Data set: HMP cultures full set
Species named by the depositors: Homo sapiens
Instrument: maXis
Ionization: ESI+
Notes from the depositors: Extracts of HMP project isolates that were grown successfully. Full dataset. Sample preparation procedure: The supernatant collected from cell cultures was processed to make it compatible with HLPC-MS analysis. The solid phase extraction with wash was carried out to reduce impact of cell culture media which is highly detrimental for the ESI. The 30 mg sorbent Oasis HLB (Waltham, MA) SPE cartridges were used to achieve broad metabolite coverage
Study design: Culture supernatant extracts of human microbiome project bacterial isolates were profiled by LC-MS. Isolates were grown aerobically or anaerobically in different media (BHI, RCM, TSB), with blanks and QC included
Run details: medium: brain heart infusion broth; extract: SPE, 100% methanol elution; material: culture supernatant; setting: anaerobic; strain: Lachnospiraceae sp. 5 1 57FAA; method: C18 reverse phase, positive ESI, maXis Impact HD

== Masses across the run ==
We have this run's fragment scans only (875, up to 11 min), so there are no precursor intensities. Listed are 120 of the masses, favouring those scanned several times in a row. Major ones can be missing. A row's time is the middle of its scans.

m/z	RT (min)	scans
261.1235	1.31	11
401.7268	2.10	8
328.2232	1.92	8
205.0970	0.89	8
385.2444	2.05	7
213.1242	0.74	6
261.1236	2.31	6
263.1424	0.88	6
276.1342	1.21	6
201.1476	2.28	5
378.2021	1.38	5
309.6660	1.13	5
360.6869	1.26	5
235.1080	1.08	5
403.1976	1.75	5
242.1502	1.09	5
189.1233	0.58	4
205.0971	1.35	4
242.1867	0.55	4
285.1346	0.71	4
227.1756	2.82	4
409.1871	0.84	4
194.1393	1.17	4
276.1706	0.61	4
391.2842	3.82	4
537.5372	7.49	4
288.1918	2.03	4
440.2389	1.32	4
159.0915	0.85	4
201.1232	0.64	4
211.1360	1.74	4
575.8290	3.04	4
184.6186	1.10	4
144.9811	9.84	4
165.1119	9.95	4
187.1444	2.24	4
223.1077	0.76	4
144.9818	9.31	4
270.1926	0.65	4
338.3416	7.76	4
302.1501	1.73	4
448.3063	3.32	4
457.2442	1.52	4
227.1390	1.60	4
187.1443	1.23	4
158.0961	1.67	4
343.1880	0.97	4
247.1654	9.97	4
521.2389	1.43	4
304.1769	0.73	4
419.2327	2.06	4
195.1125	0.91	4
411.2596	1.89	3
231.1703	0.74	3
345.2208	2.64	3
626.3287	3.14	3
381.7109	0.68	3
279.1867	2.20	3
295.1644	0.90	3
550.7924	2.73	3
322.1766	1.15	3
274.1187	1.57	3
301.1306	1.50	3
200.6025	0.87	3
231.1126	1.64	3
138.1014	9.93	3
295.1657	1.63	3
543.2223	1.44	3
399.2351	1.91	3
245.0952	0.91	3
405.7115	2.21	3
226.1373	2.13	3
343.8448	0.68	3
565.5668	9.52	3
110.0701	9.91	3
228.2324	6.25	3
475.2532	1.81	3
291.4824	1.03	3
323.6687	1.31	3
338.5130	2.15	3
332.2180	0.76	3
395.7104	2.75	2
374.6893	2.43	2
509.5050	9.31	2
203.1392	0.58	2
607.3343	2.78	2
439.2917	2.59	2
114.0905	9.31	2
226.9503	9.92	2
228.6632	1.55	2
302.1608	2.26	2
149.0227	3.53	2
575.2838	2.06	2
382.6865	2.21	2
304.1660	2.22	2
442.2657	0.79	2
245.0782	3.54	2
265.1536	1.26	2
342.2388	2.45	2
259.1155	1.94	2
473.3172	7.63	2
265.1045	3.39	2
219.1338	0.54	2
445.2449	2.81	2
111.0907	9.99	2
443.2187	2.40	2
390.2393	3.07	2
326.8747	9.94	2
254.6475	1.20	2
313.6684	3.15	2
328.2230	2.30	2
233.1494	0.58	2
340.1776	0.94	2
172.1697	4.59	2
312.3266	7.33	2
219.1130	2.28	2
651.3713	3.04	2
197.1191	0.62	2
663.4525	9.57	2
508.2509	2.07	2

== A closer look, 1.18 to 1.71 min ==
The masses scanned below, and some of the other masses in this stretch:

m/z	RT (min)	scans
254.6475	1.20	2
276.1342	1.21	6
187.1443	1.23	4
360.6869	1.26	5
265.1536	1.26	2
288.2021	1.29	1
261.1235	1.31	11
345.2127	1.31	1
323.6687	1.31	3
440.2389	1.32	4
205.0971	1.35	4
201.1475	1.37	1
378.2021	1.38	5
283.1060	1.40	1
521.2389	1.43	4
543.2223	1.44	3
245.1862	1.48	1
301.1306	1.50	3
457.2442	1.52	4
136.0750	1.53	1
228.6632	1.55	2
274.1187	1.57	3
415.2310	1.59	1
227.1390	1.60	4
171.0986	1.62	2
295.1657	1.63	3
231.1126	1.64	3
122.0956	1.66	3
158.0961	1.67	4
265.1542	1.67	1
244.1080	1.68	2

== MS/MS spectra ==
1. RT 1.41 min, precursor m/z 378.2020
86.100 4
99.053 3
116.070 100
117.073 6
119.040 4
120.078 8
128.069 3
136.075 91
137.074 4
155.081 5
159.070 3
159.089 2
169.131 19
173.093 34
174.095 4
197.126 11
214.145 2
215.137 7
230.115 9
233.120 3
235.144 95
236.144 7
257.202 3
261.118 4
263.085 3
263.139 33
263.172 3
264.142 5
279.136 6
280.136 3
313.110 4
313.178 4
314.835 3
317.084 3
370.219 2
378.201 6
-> Tentatively Tyr-Val-Pro, CC(C)C(NC(=O)C(N)Cc1ccc(O)cc1)C(=O)N1CCCC1C(=O)O or a related isomer (C19H27N3O5, [M+H]+).
Annotated peaks: 378.201 = precursor | 263.139 = C14H19N2O3+ | 236.144 = C17H18N+ | 235.144 = C13H19N2O2+ | 230.115 = C14H16NO2+ | 215.137 = C10H19N2O3+ | 173.093 = C10H11N3+• | 155.081 = C7H11N2O2+ | 136.075 = C8H10NO+ | 116.070 = C5H10NO2+

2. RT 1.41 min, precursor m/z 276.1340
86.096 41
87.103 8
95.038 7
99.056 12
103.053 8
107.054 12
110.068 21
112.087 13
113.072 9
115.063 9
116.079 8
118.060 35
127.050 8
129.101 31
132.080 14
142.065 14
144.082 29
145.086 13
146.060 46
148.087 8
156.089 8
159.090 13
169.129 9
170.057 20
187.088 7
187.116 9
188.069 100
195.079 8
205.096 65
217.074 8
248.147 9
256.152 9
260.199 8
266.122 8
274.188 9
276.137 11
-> Tentatively Alanyl-tryptophan, CC(N)C(=O)NC(Cc1c[nH]c2ccccc12)C(=O)O or a related isomer (C14H17N3O3, [M+H]+).
Annotated peaks: 205.096 = C11H13N2O2+ (C3H5NO lost) | 188.069 = C11H10NO2+ (C3H8N2O lost) | 159.090 = C10H11N2+ | 148.087 = C8H10N3+ | 146.060 = C9H8NO+ | 142.065 = C10H8N+ | 132.080 = C9H10N+ | 129.101 = C6H13N2O+ | 127.050 = C5H7N2O2+ | 118.060 = C3H8N3O2+ | 113.072 = C5H9N2O+ | 112.087 = C5H10N3+ | 103.053 = C8H7+ | 86.096 = C5H12N+

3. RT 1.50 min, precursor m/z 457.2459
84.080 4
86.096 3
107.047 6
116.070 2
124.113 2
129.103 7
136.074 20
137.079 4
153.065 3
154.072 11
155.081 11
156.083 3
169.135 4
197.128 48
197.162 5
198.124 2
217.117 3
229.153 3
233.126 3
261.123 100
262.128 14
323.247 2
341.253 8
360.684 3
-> Tentatively Mabetailiamide, CC(C)C1NC(=O)C2CCCN2C(=O)C(Cc2ccc(O)cc2)NC(=O)C2CCCN2C1=O or a related isomer (C24H32N4O5, [M+H]+).
Annotated peaks: 261.123 = C14H17N2O3+ | 197.128 = C10H17N2O2+ | 155.081 = C7H11N2O2+ | 154.072 = C4H12NO5+ | 136.074 = C8H10NO+ | 129.103 = C6H13N2O+ | 84.080 = C5H10N+

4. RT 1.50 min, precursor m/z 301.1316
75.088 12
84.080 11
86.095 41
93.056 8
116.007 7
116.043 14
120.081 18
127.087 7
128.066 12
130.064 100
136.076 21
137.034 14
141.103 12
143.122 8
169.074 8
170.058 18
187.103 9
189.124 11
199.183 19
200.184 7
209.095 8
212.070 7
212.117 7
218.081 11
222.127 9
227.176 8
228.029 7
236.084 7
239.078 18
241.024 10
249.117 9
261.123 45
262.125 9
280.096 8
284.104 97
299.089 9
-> Best ion formula, uncertain: C15H17N4O3+. This scan alone may not settle the call.
Annotated peaks: 284.104 = C15H14N3O3+ (NH3 lost) | 261.123 = C14H17N2O3+ (CN2 lost) | 218.081 = C12H12NO3+ (C3H5N3 lost) | 212.117 = C13H14N3+ (C2H3NO3 lost) | 212.070 = C13H10NO2+ (C2H7N3O lost) | 189.124 = C11H15N3+• | 170.058 = C11H8NO+ | 137.034 = C6H5N2O2+ | 136.076 = C8H10NO+ | 130.064 = C9H8N+ | 127.087 = C6H11N2O+ | 84.080 = C5H10N+

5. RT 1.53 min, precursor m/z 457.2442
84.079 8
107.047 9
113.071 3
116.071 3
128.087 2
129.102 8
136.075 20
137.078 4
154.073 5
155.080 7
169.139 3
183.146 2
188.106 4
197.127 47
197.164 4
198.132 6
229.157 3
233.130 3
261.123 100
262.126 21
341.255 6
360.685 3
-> Tentatively Mabetailiamide, CC(C)C1NC(=O)C2CCCN2C(=O)C(Cc2ccc(O)cc2)NC(=O)C2CCCN2C1=O or a related isomer (C24H32N4O5, [M+H]+).
Annotated peaks: 261.123 = C14H17N2O3+ | 197.127 = C10H17N2O2+ | 155.080 = C7H11N2O2+ | 136.075 = C8H10NO+ | 129.102 = C6H13N2O+

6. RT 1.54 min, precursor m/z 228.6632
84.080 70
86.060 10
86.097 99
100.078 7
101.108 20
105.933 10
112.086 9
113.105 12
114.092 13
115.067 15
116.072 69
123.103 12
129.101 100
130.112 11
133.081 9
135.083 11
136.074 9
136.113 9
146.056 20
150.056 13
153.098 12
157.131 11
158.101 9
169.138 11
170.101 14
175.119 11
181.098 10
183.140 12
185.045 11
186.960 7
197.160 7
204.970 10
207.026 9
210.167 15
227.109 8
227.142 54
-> No annotation.

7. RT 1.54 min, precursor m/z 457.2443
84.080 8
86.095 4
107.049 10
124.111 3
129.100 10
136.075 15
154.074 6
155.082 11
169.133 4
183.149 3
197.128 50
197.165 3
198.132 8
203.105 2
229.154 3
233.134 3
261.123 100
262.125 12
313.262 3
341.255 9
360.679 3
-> Tentatively Mabetailiamide, CC(C)C1NC(=O)C2CCCN2C(=O)C(Cc2ccc(O)cc2)NC(=O)C2CCCN2C1=O or a related isomer (C24H32N4O5, [M+H]+).
Annotated peaks: 341.255 = C22H33N2O+ | 261.123 = C14H17N2O3+ | 197.128 = C10H17N2O2+ | 169.133 = C9H17N2O+ | 155.082 = C7H11N2O2+ | 136.075 = C8H10NO+ | 107.049 = C7H7O+ | 86.095 = C5H12N+ | 84.080 = C5H10N+

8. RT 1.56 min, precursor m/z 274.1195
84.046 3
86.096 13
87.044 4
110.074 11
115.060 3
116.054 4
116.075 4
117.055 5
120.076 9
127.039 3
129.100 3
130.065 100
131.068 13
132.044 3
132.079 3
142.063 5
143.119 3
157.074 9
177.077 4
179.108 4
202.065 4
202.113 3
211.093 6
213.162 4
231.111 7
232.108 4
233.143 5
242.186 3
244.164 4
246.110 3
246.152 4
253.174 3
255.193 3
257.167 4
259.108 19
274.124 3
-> Likely formula C14H15N3O3 ([M+H]+, ion C14H16N3O3+). This scan alone may not settle the call.
Annotated peaks: 231.111 = C13H15N2O2+ (HNCO lost) | 142.063 = C10H8N+ | 130.065 = C9H8N+ | 117.055 = C5H9O3+ | 87.044 = C4H7O2+

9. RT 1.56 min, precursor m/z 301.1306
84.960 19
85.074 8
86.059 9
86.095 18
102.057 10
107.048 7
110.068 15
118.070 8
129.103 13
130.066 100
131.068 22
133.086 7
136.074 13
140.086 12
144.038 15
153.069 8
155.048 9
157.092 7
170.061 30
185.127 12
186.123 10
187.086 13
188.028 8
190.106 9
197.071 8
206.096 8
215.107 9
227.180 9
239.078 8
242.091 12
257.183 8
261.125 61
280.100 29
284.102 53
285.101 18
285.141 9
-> Best ion formula, uncertain: C15H17N4O3+. This scan alone may not settle the call.

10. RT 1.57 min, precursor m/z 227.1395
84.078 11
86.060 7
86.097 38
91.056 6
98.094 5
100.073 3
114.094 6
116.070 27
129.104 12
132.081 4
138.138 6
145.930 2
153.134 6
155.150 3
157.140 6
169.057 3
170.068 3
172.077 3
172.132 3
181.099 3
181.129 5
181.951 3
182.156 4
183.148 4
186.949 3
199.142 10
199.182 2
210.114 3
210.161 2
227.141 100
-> Small ions: 116.070 C5H10NO2+, 86.097 C5H12N+, 86.060 C4H8NO+. Possible markers: 86.097 (leucine or isoleucine immonium).

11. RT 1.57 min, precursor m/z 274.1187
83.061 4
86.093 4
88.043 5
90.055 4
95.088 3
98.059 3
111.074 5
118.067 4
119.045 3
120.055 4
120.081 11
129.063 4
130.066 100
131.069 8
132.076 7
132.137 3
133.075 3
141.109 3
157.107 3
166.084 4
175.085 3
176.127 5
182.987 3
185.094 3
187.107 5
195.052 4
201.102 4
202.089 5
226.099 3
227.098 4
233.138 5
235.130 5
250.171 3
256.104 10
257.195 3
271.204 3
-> Likely formula C14H15N3O3 ([M+H]+, ion C14H16N3O3+).

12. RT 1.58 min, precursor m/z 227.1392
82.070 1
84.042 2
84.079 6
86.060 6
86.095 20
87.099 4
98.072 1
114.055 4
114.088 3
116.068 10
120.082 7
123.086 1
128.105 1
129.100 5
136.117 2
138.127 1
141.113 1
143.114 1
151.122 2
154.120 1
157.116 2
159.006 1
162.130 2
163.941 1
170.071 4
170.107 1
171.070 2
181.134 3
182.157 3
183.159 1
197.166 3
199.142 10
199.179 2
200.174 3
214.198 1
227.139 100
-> Likely formula C11H18N2O3 ([M+H]+, ion C11H19N2O3+).

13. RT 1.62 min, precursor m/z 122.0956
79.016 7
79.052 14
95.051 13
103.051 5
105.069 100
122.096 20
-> Composition C8H12N+; not identified further. This scan alone may not settle the call.
Annotated peaks: 122.096 = precursor | 105.069 = C8H9+ (NH3 lost)

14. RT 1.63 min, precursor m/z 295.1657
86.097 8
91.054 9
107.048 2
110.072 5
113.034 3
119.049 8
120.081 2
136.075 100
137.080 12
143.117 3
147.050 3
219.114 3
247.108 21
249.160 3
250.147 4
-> [M+H]+ of C15H22N2O4; probably H-Tyr-Leu-OH, CC(C)CC(NC(=O)C(N)Cc1ccc(O)cc1)C(=O)O or a near isomer.
Ranked candidates for C15H22N2O4 [M+H]+: 38% H-Tyr-Leu-OH, CC(C)CC(NC(=O)C(N)Cc1ccc(O)cc1)C(=O)O | 9% H-Tyr-Ile-OH, CCC(C)C(NC(=O)C(N)Cc1ccc(O)cc1)C(=O)O | 53% something else
Annotated peaks: 247.108 = C13H15N2O3+ | 136.075 = C8H10NO+ | 119.049 = C8H7O+ | 91.054 = C7H7+ | 86.097 = C5H12N+

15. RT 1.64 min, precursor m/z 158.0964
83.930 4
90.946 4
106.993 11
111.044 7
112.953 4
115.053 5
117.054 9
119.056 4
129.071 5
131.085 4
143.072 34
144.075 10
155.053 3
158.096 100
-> Composition C11H12N+; not identified further. This scan alone may not settle the call.

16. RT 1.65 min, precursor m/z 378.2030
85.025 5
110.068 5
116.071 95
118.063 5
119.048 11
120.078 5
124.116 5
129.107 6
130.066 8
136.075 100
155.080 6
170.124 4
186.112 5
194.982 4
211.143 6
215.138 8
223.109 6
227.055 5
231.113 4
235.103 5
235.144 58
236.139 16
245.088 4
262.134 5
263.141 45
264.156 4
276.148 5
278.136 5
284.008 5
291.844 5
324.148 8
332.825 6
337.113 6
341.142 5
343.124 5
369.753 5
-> [M+H]+ of C19H27N3O5; probably Tyr-Val-Pro, CC(C)C(NC(=O)C(N)Cc1ccc(O)cc1)C(=O)N1CCCC1C(=O)O or a near isomer.
Annotated peaks: 278.136 = C15H20NO4+ | 276.148 = C18H18N3+ | 264.156 = C10H22N3O5+ | 263.141 = C17H17N3+• | 262.134 = C17H16N3+ | 236.139 = C12H18N3O2+ | 235.144 = C13H19N2O2+ | 231.113 = C13H15N2O2+ | 223.109 = C16H15O+ | 215.138 = C10H19N2O3+ | 211.143 = C11H19N2O2+ | 186.112 = C9H16NO3+ | 155.080 = C7H11N2O2+ | 136.075 = C8H10NO+ | 130.066 = C9H8N+ | 119.048 = C8H7O+ | 116.071 = C5H10NO2+

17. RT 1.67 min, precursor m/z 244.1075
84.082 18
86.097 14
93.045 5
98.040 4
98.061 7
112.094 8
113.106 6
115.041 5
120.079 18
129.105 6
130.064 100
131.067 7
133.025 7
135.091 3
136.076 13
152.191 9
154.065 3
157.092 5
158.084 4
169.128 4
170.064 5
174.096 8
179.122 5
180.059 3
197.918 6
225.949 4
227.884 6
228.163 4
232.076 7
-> Likely formula C13H13N3O2 ([M+H]+, ion C13H14N3O2+).
Annotated peaks: 130.064 = C9H8N+ | 93.045 = C5H5N2+ | 84.082 = C5H10N+

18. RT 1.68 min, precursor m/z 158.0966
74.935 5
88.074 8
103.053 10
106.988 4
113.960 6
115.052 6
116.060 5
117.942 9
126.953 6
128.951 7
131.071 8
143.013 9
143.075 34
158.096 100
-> Best ion formula, uncertain: C11H12N+. May be an in-source fragment.

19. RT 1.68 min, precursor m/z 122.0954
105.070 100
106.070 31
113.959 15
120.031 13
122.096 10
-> Best ion formula, uncertain: C8H12N+. This scan alone may not settle the call.
Annotated peaks: 122.096 = precursor | 105.070 = C8H9+ (NH3 lost)

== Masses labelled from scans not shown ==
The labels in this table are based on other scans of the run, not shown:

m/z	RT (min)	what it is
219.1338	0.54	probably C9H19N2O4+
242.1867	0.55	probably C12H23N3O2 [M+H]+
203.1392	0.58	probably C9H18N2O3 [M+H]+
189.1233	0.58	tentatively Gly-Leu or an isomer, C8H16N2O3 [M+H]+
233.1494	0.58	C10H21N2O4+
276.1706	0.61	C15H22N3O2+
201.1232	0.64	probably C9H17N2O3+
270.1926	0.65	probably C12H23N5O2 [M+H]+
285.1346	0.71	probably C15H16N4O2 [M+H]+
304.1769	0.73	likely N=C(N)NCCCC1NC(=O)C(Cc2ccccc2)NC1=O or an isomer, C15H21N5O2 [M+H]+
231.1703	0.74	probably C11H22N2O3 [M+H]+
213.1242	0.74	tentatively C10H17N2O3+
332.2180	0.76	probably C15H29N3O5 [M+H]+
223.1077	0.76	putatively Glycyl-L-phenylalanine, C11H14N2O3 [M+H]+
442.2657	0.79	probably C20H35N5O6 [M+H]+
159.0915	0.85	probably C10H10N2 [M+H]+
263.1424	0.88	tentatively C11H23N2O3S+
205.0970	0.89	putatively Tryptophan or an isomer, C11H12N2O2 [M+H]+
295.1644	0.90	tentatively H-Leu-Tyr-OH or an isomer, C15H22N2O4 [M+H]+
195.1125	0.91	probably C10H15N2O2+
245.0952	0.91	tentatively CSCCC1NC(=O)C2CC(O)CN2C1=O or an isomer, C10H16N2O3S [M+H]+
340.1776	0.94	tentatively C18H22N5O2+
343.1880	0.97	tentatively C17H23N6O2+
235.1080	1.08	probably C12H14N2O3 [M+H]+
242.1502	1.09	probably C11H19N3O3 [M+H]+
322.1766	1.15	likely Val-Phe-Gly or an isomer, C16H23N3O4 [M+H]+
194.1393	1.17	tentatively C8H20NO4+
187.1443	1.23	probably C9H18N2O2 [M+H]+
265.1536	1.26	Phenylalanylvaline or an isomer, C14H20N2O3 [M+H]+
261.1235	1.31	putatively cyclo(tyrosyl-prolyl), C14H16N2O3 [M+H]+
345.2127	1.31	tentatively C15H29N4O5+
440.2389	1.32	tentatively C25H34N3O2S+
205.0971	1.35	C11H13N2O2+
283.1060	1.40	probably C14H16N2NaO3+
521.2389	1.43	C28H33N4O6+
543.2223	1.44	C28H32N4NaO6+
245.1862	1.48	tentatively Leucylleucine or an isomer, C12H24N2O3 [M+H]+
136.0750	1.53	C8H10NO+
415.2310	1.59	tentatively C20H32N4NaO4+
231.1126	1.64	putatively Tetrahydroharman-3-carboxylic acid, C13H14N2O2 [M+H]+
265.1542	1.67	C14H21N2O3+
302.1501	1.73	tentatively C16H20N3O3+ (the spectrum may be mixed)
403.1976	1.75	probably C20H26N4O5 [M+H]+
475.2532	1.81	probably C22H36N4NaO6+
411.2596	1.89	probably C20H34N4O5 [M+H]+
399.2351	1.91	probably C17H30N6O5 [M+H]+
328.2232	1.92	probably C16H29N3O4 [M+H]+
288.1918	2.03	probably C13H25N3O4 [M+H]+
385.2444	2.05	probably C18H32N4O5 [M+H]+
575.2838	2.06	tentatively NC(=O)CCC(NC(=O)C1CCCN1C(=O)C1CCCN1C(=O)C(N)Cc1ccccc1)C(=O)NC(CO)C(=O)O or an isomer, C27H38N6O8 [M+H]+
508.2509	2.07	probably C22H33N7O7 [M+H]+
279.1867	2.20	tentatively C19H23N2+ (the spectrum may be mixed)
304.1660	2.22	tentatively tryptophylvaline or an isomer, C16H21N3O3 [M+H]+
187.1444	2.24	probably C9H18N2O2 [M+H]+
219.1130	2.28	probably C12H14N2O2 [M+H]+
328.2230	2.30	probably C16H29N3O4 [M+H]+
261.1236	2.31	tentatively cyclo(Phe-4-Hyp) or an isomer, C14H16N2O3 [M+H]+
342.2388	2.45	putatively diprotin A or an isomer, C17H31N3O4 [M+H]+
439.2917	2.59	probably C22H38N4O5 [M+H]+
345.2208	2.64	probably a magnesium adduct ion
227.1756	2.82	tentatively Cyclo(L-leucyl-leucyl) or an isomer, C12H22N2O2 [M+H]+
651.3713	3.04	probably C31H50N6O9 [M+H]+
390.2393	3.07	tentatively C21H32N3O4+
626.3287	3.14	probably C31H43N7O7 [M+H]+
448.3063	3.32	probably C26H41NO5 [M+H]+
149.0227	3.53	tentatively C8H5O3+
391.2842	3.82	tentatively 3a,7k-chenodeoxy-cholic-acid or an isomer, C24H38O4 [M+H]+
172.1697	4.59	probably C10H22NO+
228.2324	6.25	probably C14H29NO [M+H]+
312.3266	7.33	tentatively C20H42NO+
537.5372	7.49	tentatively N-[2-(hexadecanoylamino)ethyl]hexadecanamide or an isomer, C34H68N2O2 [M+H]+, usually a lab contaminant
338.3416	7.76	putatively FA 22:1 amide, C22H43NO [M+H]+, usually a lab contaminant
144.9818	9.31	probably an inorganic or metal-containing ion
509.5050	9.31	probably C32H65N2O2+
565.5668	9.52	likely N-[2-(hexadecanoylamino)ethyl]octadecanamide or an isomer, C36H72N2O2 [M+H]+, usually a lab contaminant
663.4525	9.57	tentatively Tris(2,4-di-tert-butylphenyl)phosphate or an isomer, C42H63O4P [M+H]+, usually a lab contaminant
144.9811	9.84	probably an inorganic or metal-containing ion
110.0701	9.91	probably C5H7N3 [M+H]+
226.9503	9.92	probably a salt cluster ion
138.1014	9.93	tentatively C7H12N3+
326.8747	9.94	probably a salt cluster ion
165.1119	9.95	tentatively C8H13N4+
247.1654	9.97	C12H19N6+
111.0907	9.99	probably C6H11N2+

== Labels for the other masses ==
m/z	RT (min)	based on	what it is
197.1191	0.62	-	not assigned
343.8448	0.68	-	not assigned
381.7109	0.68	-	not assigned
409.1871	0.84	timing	probably [2M+H]+ of the molecule that gives 205.0970 (putatively Tryptophan or an isomer)
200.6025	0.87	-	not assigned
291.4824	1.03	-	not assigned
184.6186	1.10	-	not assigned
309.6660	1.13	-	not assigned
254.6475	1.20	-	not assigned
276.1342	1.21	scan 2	tentatively Alanyl-tryptophan or an isomer, C14H17N3O3 [M+H]+
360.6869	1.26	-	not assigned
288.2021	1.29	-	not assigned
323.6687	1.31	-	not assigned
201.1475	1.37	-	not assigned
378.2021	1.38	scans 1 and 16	likely Tyr-Val-Pro or an isomer, C19H27N3O5 [M+H]+
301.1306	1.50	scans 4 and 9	tentatively C15H17N4O3+
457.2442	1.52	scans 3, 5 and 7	tentatively Mabetailiamide or an isomer, C24H32N4O5 [M+H]+
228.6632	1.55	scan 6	not assigned
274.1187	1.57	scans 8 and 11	probably C14H15N3O3 [M+H]+
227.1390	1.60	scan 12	probably C11H18N2O3 [M+H]+
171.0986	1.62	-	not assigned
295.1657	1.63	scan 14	likely H-Tyr-Leu-OH or an isomer, C15H22N2O4 [M+H]+
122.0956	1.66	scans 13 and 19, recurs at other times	probably C8H12N+ (perhaps background, or a peak's tail)
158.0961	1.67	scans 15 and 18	probably C11H12N+
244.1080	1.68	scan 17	probably C13H13N3O2 [M+H]+
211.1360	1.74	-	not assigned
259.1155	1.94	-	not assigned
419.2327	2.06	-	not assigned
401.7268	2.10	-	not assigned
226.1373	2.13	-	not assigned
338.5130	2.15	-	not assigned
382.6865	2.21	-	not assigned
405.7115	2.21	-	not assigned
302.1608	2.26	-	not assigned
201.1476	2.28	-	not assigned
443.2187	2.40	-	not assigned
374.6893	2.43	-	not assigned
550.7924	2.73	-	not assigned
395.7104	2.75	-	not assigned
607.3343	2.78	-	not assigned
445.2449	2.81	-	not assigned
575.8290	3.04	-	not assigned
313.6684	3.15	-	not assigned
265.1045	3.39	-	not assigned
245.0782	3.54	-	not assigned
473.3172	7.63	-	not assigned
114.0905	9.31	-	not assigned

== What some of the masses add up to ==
- At 0.89 min, 2 masses probably come from one molecule, putatively Tryptophan or an isomer (C11H12N2O2): 205.0970 [M+H]+ and 409.1871 [2M+H]+.